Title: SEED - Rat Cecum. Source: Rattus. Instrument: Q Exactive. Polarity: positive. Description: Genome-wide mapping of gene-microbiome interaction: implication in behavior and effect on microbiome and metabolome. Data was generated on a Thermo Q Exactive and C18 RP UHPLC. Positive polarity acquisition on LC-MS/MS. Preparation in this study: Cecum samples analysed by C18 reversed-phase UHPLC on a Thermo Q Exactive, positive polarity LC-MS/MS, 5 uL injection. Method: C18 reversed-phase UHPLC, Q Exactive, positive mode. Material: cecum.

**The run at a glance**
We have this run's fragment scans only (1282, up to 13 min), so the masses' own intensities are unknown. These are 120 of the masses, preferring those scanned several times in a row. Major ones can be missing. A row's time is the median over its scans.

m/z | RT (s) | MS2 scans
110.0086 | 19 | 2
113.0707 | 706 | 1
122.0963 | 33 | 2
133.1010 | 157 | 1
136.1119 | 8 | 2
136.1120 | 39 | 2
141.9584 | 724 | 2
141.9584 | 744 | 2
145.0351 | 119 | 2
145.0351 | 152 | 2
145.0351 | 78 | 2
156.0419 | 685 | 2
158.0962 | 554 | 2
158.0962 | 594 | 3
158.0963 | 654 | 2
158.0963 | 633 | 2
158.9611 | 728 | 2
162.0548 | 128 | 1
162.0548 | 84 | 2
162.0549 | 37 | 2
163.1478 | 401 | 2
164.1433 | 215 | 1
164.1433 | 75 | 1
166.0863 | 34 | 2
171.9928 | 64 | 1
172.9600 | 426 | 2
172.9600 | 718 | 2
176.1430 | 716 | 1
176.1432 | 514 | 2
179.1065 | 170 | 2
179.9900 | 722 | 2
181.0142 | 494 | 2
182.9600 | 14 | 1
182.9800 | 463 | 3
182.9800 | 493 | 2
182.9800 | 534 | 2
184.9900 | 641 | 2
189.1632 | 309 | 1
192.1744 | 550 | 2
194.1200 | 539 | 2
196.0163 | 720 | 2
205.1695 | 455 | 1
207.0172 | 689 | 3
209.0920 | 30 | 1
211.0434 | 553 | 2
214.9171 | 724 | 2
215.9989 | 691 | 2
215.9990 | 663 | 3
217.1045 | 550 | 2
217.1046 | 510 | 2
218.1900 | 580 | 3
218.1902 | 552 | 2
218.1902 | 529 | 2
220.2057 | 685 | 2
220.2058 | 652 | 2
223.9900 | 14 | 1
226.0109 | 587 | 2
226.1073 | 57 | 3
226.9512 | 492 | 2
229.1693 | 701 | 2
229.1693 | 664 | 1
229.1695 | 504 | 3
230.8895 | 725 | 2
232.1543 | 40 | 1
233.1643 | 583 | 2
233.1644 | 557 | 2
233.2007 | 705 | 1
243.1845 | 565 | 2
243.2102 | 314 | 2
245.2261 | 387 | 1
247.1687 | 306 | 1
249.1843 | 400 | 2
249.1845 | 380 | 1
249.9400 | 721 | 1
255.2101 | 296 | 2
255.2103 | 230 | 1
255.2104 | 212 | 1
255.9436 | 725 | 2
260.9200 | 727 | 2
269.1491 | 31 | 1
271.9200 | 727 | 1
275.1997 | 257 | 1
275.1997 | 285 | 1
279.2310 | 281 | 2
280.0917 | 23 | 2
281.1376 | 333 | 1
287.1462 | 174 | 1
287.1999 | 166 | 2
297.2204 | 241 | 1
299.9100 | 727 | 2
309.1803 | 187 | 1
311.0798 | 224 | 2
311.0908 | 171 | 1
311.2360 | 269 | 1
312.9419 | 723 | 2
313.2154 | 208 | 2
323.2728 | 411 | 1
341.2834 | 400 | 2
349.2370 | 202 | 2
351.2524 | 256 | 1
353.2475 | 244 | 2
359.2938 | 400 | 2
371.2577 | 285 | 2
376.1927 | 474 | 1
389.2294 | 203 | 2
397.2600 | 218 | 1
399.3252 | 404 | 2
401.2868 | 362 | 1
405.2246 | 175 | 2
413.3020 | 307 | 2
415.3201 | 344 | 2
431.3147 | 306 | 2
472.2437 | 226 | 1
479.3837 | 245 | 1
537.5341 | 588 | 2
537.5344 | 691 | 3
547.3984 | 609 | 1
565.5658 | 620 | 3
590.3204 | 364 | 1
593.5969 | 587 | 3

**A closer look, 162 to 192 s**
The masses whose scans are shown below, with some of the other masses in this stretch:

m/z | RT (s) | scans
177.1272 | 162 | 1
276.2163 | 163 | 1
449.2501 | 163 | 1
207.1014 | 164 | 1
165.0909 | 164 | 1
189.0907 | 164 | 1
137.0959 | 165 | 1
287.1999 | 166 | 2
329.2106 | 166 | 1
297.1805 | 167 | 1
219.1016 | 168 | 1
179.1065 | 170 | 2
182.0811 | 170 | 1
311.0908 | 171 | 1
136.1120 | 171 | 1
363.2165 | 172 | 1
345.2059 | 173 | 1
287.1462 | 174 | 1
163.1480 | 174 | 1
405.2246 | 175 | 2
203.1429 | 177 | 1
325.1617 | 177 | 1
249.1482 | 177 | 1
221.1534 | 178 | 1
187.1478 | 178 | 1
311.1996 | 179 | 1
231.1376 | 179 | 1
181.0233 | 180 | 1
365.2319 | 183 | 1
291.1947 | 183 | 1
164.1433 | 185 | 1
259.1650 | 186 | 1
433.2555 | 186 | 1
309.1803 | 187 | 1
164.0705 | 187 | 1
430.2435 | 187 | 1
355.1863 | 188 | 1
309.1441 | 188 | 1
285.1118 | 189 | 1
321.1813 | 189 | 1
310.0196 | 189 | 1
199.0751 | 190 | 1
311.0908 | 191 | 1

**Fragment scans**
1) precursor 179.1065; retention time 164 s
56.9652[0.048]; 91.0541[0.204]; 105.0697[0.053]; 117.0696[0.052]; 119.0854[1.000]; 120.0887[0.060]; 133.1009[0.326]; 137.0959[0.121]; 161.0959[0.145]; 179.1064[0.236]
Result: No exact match. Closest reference: 3-hydroxy-4,6-nonadienoic acid, CCC=CC=CC(O)CC(=O)O ([M+H-H2O]+ 153.0910), shifted by +26.0157 (+C2H2). Ion formula C11H15O2+. Probably C2H2 more (two carbons and a double bond); the site is not known. The formula is firmer than the structure.
Assigned peaks: 91.0541 C7H7+ loss of C4H8O2; 105.0697 C8H9+ loss of C3H6O2; 117.0696 C9H9+ loss of C2H6O2; 119.0854 C9H11+ loss of C2H4O2; 133.1009 C10H13+ loss of CH2O2; 137.0959 C9H13O+ loss of C2H2O; 161.0959 C11H13O+ loss of H2O; 179.1064 C11H15O2+ precursor

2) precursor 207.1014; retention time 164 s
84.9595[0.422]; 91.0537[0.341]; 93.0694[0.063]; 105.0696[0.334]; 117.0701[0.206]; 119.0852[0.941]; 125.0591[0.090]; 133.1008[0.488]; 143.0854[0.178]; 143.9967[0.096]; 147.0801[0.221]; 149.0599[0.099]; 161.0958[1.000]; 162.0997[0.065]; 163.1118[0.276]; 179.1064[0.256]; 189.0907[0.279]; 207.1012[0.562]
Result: Composition C12H15O3+; not identified further.
Possible structures for C12H14O3 [M+H]+ (probability): 4-methyl-2-oxatricyclo[6.3.1.04,12]dodec-7-ene-3,9-dione, CC12CCC=C3C(=O)CCC(OC1=O)C32 (0.08); 3a,4,5,6,9,10-hexahydro-1H-benzo[d][1]benzofuran-2,8-dione, O=C1C=C2CCCC3OC(=O)CC23CC1 (0.08); CC12CCC(=O)C1C1(C=CC(=O)O1)CC2 (0.06); other (0.78)
Assigned peaks: 91.0537 C7H7+; 93.0694 C7H9+; 105.0696 C8H9+; 117.0701 C9H9+ loss of C3H6O3; 119.0852 C9H11+ loss of C3H4O3; 125.0591 C7H9O2+ loss of C5H6O; 133.1008 C10H13+ loss of C2H2O3; 143.0854 C11H11+ loss of CH2O2 + H2O; 147.0801 C10H11O+ loss of C2H4O2; 149.0599 C9H9O2+ loss of C3H6O; 161.0958 C11H13O+ loss of CH2O2; 163.1118 C11H15O+ loss of CO2; 179.1064 C11H15O2+ loss of CO; 189.0907 C12H13O2+ loss of H2O; 207.1012 C12H15O3+ precursor

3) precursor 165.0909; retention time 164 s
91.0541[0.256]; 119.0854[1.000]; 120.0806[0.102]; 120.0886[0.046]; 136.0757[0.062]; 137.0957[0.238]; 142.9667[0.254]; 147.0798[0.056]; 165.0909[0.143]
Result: The ion is best explained as C10H13O2+.
Assigned peaks: 91.0541 C7H7+ loss of C3H6O2; 119.0854 C9H11+ loss of CH2O2; 137.0957 C9H13O+ loss of CO; 147.0798 C10H11O+ loss of H2O; 165.0909 C10H13O2+ precursor

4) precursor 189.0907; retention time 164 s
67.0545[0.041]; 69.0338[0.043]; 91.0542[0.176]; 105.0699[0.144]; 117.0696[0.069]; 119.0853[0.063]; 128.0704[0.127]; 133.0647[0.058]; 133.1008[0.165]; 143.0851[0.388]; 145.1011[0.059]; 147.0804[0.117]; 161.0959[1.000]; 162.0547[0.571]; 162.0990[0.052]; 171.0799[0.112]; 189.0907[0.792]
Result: Composition C12H13O2+; not identified further.
Possible structures for C12H14O3 [M+H-H2O]+ (probability): 7-(5-oxocyclopenten-1-yl)hept-5-ynoic acid, O=C(O)CCCC#CCC1=CCCC1=O (0.07); 9-butylidene-8,10-dioxatricyclo[4.3.1.01,6]dec-4-en-7-one, CCCC=C1OC(=O)C23C=CCCC12O3 (0.03); other (0.90)
Assigned peaks: 67.0545 C5H7+; 69.0338 C4H5O+; 91.0542 C7H7+ loss of C5H6O2; 105.0699 C8H9+ loss of C4H4O2; 117.0696 C9H9+ loss of C3H4O2; 119.0853 C9H11+ loss of C3H2O2; 133.0647 C9H9O+ loss of C3H4O; 133.1008 C10H13+ loss of C2O2; 143.0851 C11H11+ loss of CH2O2; 145.1011 C11H13+ loss of CO2; 147.0804 C10H11O+ loss of C2H2O; 161.0959 C11H13O+ loss of CO; 171.0799 C12H11O+ loss of H2O; 189.0907 C12H13O2+ precursor

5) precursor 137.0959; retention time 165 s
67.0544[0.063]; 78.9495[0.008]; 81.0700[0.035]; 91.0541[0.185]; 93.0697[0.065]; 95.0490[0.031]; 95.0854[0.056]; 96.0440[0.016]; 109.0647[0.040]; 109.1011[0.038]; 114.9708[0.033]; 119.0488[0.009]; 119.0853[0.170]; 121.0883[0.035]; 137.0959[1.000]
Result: Composition C9H13O+; not identified further.
Assigned peaks: 67.0544 C5H7+ loss of C4H6O; 81.0700 C6H9+ loss of C3H4O; 91.0541 C7H7+ loss of C2H6O; 93.0697 C7H9+ loss of C2H4O; 95.0490 C6H7O+ loss of C3H6; 95.0854 C7H11+ loss of C2H2O; 109.0647 C7H9O+ loss of C2H4; 109.1011 C8H13+ loss of CO; 119.0853 C9H11+ loss of H2O; 137.0959 C9H13O+ precursor

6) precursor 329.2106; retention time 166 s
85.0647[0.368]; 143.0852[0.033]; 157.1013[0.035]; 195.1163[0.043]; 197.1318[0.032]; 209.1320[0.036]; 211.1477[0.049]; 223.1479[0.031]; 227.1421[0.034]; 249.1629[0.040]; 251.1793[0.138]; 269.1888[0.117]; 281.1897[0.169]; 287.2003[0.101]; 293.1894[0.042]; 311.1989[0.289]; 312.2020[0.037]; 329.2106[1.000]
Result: Composition C21H29O3+; not identified further.
Assigned peaks: 85.0647 C5H9O+; 143.0852 C11H11+; 157.1013 C12H13+; 195.1163 C15H15+; 197.1318 C15H17+; 209.1320 C16H17+; 211.1477 C16H19+; 223.1479 C17H19+; 227.1421 C16H19O+; 249.1629 C19H21+; 251.1793 C19H23+ loss of C2H6O3; 269.1888 C19H25O+ loss of C2H4O2; 281.1897 C20H25O+ loss of CH4O2; 287.2003 C19H27O2+ loss of C2H2O; 293.1894 C21H25O+ loss of 2 H2O; 311.1989 C21H27O2+ loss of H2O; 329.2106 C21H29O3+ precursor

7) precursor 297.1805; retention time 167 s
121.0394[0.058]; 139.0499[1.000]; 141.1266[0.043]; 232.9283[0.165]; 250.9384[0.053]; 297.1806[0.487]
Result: C15H25N2O4+; most likely C15H24N2O4 as [M+H]+. No structure assigned. A better scan would help confirm this.
Possible structures for C15H24N2O4 [M+H]+ (probability): CCOC(=O)c1cnn(C)c1COC1CCCC(OC)C1 (0.10); other (0.90)
Assigned peaks: 121.0394 C6H5N2O+; 139.0499 C6H7N2O2+; 141.1266 C9H17O+; 297.1806 C15H25N2O4+ precursor

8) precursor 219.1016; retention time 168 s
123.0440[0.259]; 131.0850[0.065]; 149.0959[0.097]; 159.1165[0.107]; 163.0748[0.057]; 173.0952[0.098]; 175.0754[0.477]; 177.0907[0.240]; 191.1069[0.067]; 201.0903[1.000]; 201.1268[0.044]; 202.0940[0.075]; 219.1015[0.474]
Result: Composition C13H15O3+; not identified further.
Assigned peaks: 123.0440 C7H7O2+ loss of C6H8O; 131.0850 C10H11+ loss of C3H4O3; 149.0959 C10H13O+ loss of C3H2O2; 163.0748 C10H11O2+ loss of C3H4O; 173.0952 C12H13O+ loss of CH2O2; 175.0754 C11H11O2+ loss of C2H4O; 177.0907 C11H13O2+ loss of C2H2O; 191.1069 C12H15O2+ loss of CO; 201.0903 C13H13O2+ loss of H2O; 219.1015 C13H15O3+ precursor

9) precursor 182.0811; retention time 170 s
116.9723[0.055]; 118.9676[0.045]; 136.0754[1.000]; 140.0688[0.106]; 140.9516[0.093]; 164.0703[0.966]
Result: C9H12NO3+; most likely C9H11NO3 as [M+H]+. No structure assigned.
Possible structures for C9H11NO3 [M+H]+ (probability): Tyrosine, NC(Cc1ccc(O)cc1)C(=O)O (0.13); other (0.87)
Assigned peaks: 136.0754 C8H10NO+ loss of CH2O2; 164.0703 C9H10NO2+ loss of H2O

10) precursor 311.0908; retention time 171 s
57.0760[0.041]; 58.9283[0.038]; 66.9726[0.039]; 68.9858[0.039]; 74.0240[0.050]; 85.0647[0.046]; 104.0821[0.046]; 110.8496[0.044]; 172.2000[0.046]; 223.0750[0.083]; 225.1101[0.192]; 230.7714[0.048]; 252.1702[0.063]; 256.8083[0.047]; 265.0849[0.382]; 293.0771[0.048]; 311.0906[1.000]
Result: Composition C18H15O5+; not identified further.

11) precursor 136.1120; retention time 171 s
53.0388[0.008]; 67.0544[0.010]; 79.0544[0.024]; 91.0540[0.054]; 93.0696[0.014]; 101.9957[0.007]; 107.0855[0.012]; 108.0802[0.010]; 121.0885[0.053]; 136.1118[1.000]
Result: Composition C9H14N+; not identified further.
Assigned peaks: 53.0388 C4H5+ loss of C5H9N; 67.0544 C5H7+ loss of C4H7N; 79.0544 C6H7+ loss of C3H7N; 91.0540 C7H7+ loss of C2H7N; 93.0696 C7H9+ loss of C2H5N; 107.0855 C8H11+ loss of CH3N; 108.0802 C7H10N+ loss of C2H4; 121.0885 C8H11N+•; 136.1118 C9H14N+ precursor

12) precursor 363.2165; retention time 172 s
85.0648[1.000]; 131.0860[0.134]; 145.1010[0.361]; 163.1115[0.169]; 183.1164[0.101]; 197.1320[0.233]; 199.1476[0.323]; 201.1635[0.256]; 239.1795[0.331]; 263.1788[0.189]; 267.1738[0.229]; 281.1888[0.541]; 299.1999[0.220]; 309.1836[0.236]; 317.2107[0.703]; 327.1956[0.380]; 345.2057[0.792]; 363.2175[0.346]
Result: C21H31O5+; most likely C21H30O5 as [M+H]+. No structure assigned.
Possible structures for C21H30O5 [M+H]+ (probability): 5beta-Dihydroaldosterone, CC12CCC(=O)CC1CCC1C2C(O)CC2(C=O)C(C(=O)CO)CCC12 (0.10); CC(=O)C1CCC2C3CCC4CC(=O)CCC4(C)C3C(O)CC12C(=O)O (0.05); other (0.85)
Assigned peaks: 85.0648 C5H9O+; 131.0860 C10H11+; 145.1010 C11H13+; 163.1115 C11H15O+; 183.1164 C14H15+; 197.1320 C15H17+; 199.1476 C15H19+; 201.1635 C15H21+; 239.1795 C18H23+; 263.1788 C20H23+; 267.1738 C19H23O+; 281.1888 C20H25O+; 299.1999 C20H27O2+ loss of CH2O2 + H2O; 309.1836 C21H25O2+ loss of 3 H2O; 317.2107 C20H29O3+ loss of CH2O2; 327.1956 C21H27O3+ loss of 2 H2O; 345.2057 C21H29O4+ loss of H2O; 363.2175 C21H31O5+ precursor

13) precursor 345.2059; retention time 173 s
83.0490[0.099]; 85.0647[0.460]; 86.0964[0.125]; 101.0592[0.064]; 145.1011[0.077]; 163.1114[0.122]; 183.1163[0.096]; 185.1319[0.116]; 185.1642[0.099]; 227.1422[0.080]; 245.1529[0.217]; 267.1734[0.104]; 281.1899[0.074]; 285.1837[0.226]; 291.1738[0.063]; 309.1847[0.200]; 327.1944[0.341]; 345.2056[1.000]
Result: Comes out with scan 12, and together they fit one molecule, C21H30O5, as [M+H]+ there and [M+H-H2O]+ here. That would make the ion C21H29O4+.
Assigned peaks: 83.0490 C5H7O+; 85.0647 C5H9O+; 101.0592 C5H9O2+; 145.1011 C11H13+; 163.1114 C11H15O+; 183.1163 C14H15+; 185.1319 C14H17+; 227.1422 C16H19O+; 245.1529 C16H21O2+; 267.1734 C19H23O+ loss of C2H6O3; 281.1899 C20H25O+ loss of CH2O2 + H2O; 285.1837 C19H25O2+ loss of C2H4O2; 291.1738 C21H23O+ loss of 3 H2O; 309.1847 C21H25O2+ loss of 2 H2O; 327.1944 C21H27O3+ loss of H2O; 345.2056 C21H29O4+ precursor

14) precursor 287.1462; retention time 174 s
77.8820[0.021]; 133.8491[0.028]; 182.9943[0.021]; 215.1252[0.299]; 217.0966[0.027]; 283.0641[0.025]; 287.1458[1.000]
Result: Ion formula probably C12H24NaO6+.
Assigned peaks: 215.1252 C9H20NaO4+ loss of C3H4O2; 287.1458 C12H24NaO6+ precursor

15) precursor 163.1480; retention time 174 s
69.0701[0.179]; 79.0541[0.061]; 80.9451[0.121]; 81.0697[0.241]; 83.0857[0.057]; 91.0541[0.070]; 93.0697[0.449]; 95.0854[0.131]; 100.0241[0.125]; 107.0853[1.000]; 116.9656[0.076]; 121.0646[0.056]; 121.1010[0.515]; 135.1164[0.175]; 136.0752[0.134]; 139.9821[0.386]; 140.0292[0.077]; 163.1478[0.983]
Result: Composition C12H19+; not identified further.
Assigned peaks: 69.0701 C5H9+ loss of C7H10; 79.0541 C6H7+ loss of C6H12; 81.0697 C6H9+ loss of C6H10; 83.0857 C6H11+ loss of C6H8; 91.0541 C7H7+ loss of C5H12; 93.0697 C7H9+ loss of C5H10; 95.0854 C7H11+ loss of C5H8; 107.0853 C8H11+ loss of C4H8; 121.1010 C9H13+ loss of C3H6; 135.1164 C10H15+ loss of C2H4; 163.1478 C12H19+ precursor

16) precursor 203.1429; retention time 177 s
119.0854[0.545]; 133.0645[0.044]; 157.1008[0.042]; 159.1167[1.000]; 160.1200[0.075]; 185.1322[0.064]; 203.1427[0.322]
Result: Composition C14H19O+; not identified further. May be an in-source fragment.
Assigned peaks: 119.0854 C9H11+ loss of C5H8O; 133.0645 C9H9O+ loss of C5H10; 157.1008 C12H13+ loss of C2H6O; 159.1167 C12H15+ loss of C2H4O; 185.1322 C14H17+ loss of H2O; 203.1427 C14H19O+ precursor

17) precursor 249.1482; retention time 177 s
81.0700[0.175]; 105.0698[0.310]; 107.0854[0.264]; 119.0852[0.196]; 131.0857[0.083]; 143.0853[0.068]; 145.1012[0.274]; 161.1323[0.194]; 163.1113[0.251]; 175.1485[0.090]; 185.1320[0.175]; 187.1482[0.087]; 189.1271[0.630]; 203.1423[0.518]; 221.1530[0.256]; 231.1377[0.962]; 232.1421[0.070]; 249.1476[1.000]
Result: Composition C15H21O3+; not identified further.
Assigned peaks: 81.0700 C6H9+; 105.0698 C8H9+; 107.0854 C8H11+; 119.0852 C9H11+; 131.0857 C10H11+; 143.0853 C11H11+; 145.1012 C11H13+; 161.1323 C12H17+ loss of C3H4O3; 163.1113 C11H15O+ loss of C4H6O2; 175.1485 C13H19+ loss of C2H2O3; 185.1320 C14H17+ loss of CH2O2 + H2O; 187.1482 C14H19+ loss of CH2O3; 189.1271 C13H17O+ loss of C2H4O2; 203.1423 C14H19O+ loss of CH2O2; 221.1530 C14H21O2+ loss of CO; 231.1377 C15H19O2+ loss of H2O; 249.1476 C15H21O3+ precursor

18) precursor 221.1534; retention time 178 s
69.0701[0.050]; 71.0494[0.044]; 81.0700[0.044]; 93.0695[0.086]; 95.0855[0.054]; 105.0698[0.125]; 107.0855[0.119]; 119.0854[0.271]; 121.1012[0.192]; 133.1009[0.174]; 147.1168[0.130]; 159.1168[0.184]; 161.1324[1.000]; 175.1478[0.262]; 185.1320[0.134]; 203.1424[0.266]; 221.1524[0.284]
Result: Composition C14H21O2+; not identified further.
Assigned peaks: 69.0701 C5H9+; 71.0494 C4H7O+; 81.0700 C6H9+; 93.0695 C7H9+; 95.0855 C7H11+; 105.0698 C8H9+; 107.0855 C8H11+; 119.0854 C9H11+; 121.1012 C9H13+; 133.1009 C10H13+ loss of C4H8O2; 147.1168 C11H15+ loss of C3H6O2; 159.1168 C12H15+ loss of C2H6O2; 161.1324 C12H17+ loss of C2H4O2; 175.1478 C13H19+ loss of CH2O2; 185.1320 C14H17+ loss of 2 H2O; 203.1424 C14H19O+ loss of H2O; 221.1524 C14H21O2+ precursor

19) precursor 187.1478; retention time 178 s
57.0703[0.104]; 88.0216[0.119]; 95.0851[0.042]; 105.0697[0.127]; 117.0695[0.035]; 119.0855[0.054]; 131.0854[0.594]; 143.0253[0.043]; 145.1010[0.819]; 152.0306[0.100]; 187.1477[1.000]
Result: Composition C14H19+; not identified further.
Assigned peaks: 57.0703 C4H9+; 95.0851 C7H11+ loss of C7H8; 105.0697 C8H9+ loss of C6H10; 117.0695 C9H9+ loss of C5H10; 119.0855 C9H11+ loss of C5H8; 131.0854 C10H11+ loss of C4H8; 145.1010 C11H13+ loss of C3H6; 187.1477 C14H19+ precursor

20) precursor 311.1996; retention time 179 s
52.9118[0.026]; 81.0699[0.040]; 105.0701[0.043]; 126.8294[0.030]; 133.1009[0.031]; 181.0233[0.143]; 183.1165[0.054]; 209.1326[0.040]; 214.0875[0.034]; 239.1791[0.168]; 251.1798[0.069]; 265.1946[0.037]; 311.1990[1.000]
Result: Composition C21H27O2+; not identified further.
Assigned peaks: 81.0699 C6H9+; 105.0701 C8H9+; 133.1009 C10H13+; 183.1165 C14H15+; 209.1326 C16H17+; 239.1791 C18H23+ loss of C3H4O2; 251.1798 C19H23+ loss of C2H4O2; 265.1946 C20H25+ loss of CH2O2; 311.1990 C21H27O2+ precursor

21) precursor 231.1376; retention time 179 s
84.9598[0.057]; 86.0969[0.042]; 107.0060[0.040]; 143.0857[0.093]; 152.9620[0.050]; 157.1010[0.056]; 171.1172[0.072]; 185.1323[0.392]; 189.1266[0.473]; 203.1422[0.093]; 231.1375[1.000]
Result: Composition C15H19O2+; not identified further.
Assigned peaks: 143.0857 C11H11+ loss of C4H8O2; 157.1010 C12H13+ loss of C3H6O2; 171.1172 C13H15+ loss of C2H4O2; 185.1323 C14H17+ loss of CH2O2; 189.1266 C13H17O+ loss of C2H2O; 203.1422 C14H19O+ loss of CO; 231.1375 C15H19O2+ precursor

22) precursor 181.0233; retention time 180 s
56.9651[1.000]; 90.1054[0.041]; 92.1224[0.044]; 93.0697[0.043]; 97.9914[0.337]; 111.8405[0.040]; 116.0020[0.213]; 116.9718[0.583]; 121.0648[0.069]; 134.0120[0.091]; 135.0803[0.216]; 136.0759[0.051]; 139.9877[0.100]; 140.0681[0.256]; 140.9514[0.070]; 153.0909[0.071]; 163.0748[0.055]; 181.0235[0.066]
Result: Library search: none. No formula scored well.

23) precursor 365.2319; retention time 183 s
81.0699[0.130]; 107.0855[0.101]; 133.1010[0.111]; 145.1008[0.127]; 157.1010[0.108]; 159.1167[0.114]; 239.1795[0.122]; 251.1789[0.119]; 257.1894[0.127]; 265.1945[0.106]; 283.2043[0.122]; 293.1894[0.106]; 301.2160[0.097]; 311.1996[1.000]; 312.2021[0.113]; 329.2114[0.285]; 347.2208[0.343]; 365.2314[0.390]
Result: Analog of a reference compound (CC(CCC(=O)O)C1CCC2C3C(=O)C(O)C4CC(O)CCC4(C)C3CCC12C); mass difference -42.0470, -C3H6. So [M+H]+ of C21H32O5. Treat the relationship as a lead only.
Assigned peaks: 81.0699 C6H9+; 107.0855 C8H11+; 133.1010 C10H13+; 145.1008 C11H13+; 157.1010 C12H13+; 159.1167 C12H15+; 239.1795 C18H23+; 251.1789 C19H23+; 265.1945 C20H25+; 293.1894 C21H25O+; 301.2160 C20H29O2+ loss of CH2O2 + H2O; 311.1996 C21H27O2+ loss of 3 H2O; 329.2114 C21H29O3+ loss of 2 H2O; 347.2208 C21H31O4+ loss of H2O; 365.2314 C21H33O5+ precursor

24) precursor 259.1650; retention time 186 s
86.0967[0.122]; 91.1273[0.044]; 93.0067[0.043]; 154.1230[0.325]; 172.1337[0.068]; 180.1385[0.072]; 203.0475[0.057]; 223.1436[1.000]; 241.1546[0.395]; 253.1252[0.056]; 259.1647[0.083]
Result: Composition C12H23N2O4+; not identified further.
Assigned peaks: 86.0967 C5H12N+; 154.1230 C9H16NO+; 172.1337 C9H18NO2+ loss of C3H5NO2; 180.1385 C11H18NO+ loss of CH5NO3; 223.1436 C12H19N2O2+ loss of 2 H2O; 241.1546 C12H21N2O3+ loss of H2O; 259.1647 C12H23N2O4+ precursor

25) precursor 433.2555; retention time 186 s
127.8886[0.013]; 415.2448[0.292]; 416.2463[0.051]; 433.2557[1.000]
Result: Composition C23H38NaO6+; not identified further.
Assigned peaks: 415.2448 C23H36NaO5+ loss of H2O; 433.2557 C23H38NaO6+ precursor

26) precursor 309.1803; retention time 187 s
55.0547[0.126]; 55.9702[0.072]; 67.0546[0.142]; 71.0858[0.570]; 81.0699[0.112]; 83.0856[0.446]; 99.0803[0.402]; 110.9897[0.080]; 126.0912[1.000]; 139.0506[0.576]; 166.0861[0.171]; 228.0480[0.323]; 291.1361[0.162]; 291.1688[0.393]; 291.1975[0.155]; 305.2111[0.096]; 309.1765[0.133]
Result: Ion formula probably C16H25N2O4+. This ion alone may not settle the call.
Assigned peaks: 55.0547 C4H7+; 67.0546 C5H7+; 71.0858 C5H11+; 81.0699 C6H9+; 83.0856 C6H11+; 99.0803 C6H11O+; 126.0912 C7H12NO+; 139.0506 C6H7N2O2+; 166.0861 C9H12NO2+; 291.1688 C16H23N2O3+ loss of H2O

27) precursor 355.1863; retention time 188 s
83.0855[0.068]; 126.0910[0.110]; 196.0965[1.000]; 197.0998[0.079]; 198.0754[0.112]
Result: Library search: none. Ranked ion formulas (unconfirmed): C17H27N2O6+ 0.33. Low-mass fragments fit 126.0910 C7H12NO+, 83.0855 C6H11+.

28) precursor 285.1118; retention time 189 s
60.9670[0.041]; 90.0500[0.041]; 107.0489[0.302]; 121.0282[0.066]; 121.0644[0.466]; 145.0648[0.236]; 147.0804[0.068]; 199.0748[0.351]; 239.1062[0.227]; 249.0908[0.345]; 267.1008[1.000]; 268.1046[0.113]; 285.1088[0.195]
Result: C17H17O4+; most likely C17H16O4 as [M+H]+. No structure assigned.
Assigned peaks: 107.0489 C7H7O+; 121.0282 C7H5O2+; 121.0644 C8H9O+; 145.0648 C10H9O+; 147.0804 C10H11O+; 199.0748 C13H11O2+ loss of C4H6O2; 239.1062 C16H15O2+ loss of CH2O2; 249.0908 C17H13O2+ loss of 2 H2O; 267.1008 C17H15O3+ loss of H2O; 285.1088 C17H17O4+ precursor

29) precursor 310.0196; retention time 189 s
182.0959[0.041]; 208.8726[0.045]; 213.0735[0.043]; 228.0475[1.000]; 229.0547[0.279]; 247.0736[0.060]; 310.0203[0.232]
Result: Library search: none. Ranked ion formulas (unconfirmed): C13H12NO4S2+ 0.16.

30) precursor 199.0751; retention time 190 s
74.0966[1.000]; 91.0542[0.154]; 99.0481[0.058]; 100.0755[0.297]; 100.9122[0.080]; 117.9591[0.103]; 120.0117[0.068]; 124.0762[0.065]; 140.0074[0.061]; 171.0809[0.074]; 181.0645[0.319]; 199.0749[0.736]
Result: Ion formula probably C13H11O2+. The call may need more than this one scan.

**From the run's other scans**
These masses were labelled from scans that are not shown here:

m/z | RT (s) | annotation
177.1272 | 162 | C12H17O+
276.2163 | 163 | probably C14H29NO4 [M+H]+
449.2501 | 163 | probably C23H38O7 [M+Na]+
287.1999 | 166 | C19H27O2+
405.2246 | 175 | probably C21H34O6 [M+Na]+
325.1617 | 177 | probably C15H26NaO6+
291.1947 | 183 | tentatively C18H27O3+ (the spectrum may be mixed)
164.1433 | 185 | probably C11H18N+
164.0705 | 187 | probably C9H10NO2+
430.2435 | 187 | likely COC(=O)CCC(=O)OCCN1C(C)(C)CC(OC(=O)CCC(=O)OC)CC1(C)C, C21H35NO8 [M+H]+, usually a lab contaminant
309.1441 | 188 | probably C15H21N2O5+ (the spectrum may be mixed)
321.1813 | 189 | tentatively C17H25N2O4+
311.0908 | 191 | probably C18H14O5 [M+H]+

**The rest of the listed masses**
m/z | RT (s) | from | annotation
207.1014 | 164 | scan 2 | C12H15O3+
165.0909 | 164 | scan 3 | C10H13O2+
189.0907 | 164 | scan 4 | C12H13O2+
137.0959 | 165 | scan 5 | C9H13O+
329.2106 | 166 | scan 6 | C21H29O3+
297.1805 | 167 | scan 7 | probably C15H24N2O4 [M+H]+
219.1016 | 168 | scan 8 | C13H15O3+
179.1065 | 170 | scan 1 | C11H15O2+
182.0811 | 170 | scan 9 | probably C9H11NO3 [M+H]+
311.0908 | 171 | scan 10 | probably C18H15O5+
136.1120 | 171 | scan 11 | C9H14N+
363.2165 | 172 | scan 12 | probably C21H30O5 [M+H]+
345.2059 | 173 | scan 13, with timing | probably [M+H-H2O]+ of the molecule that gives 363.2165 (C21H30O5)
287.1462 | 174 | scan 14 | tentatively C12H24NaO6+
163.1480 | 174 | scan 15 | C12H19+
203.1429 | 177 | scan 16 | C14H19O+
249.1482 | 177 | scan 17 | C15H21O3+
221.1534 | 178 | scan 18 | C14H21O2+
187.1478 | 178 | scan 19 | C14H19+
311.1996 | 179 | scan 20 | C21H27O2+
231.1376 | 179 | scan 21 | C15H19O2+
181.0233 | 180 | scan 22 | unassigned
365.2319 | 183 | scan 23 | probably C21H32O5 [M+H]+
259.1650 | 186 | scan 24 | C12H23N2O4+
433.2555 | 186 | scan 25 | C23H38NaO6+
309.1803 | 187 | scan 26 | tentatively C16H25N2O4+
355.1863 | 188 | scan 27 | unassigned
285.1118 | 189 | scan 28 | probably C17H16O4 [M+H]+
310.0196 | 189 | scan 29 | unassigned
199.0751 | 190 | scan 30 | tentatively C13H11O2+

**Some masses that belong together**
- At 172 s, 2 masses probably come from one molecule, C21H30O5: 363.2165 [M+H]+ and 345.2059 [M+H-H2O]+.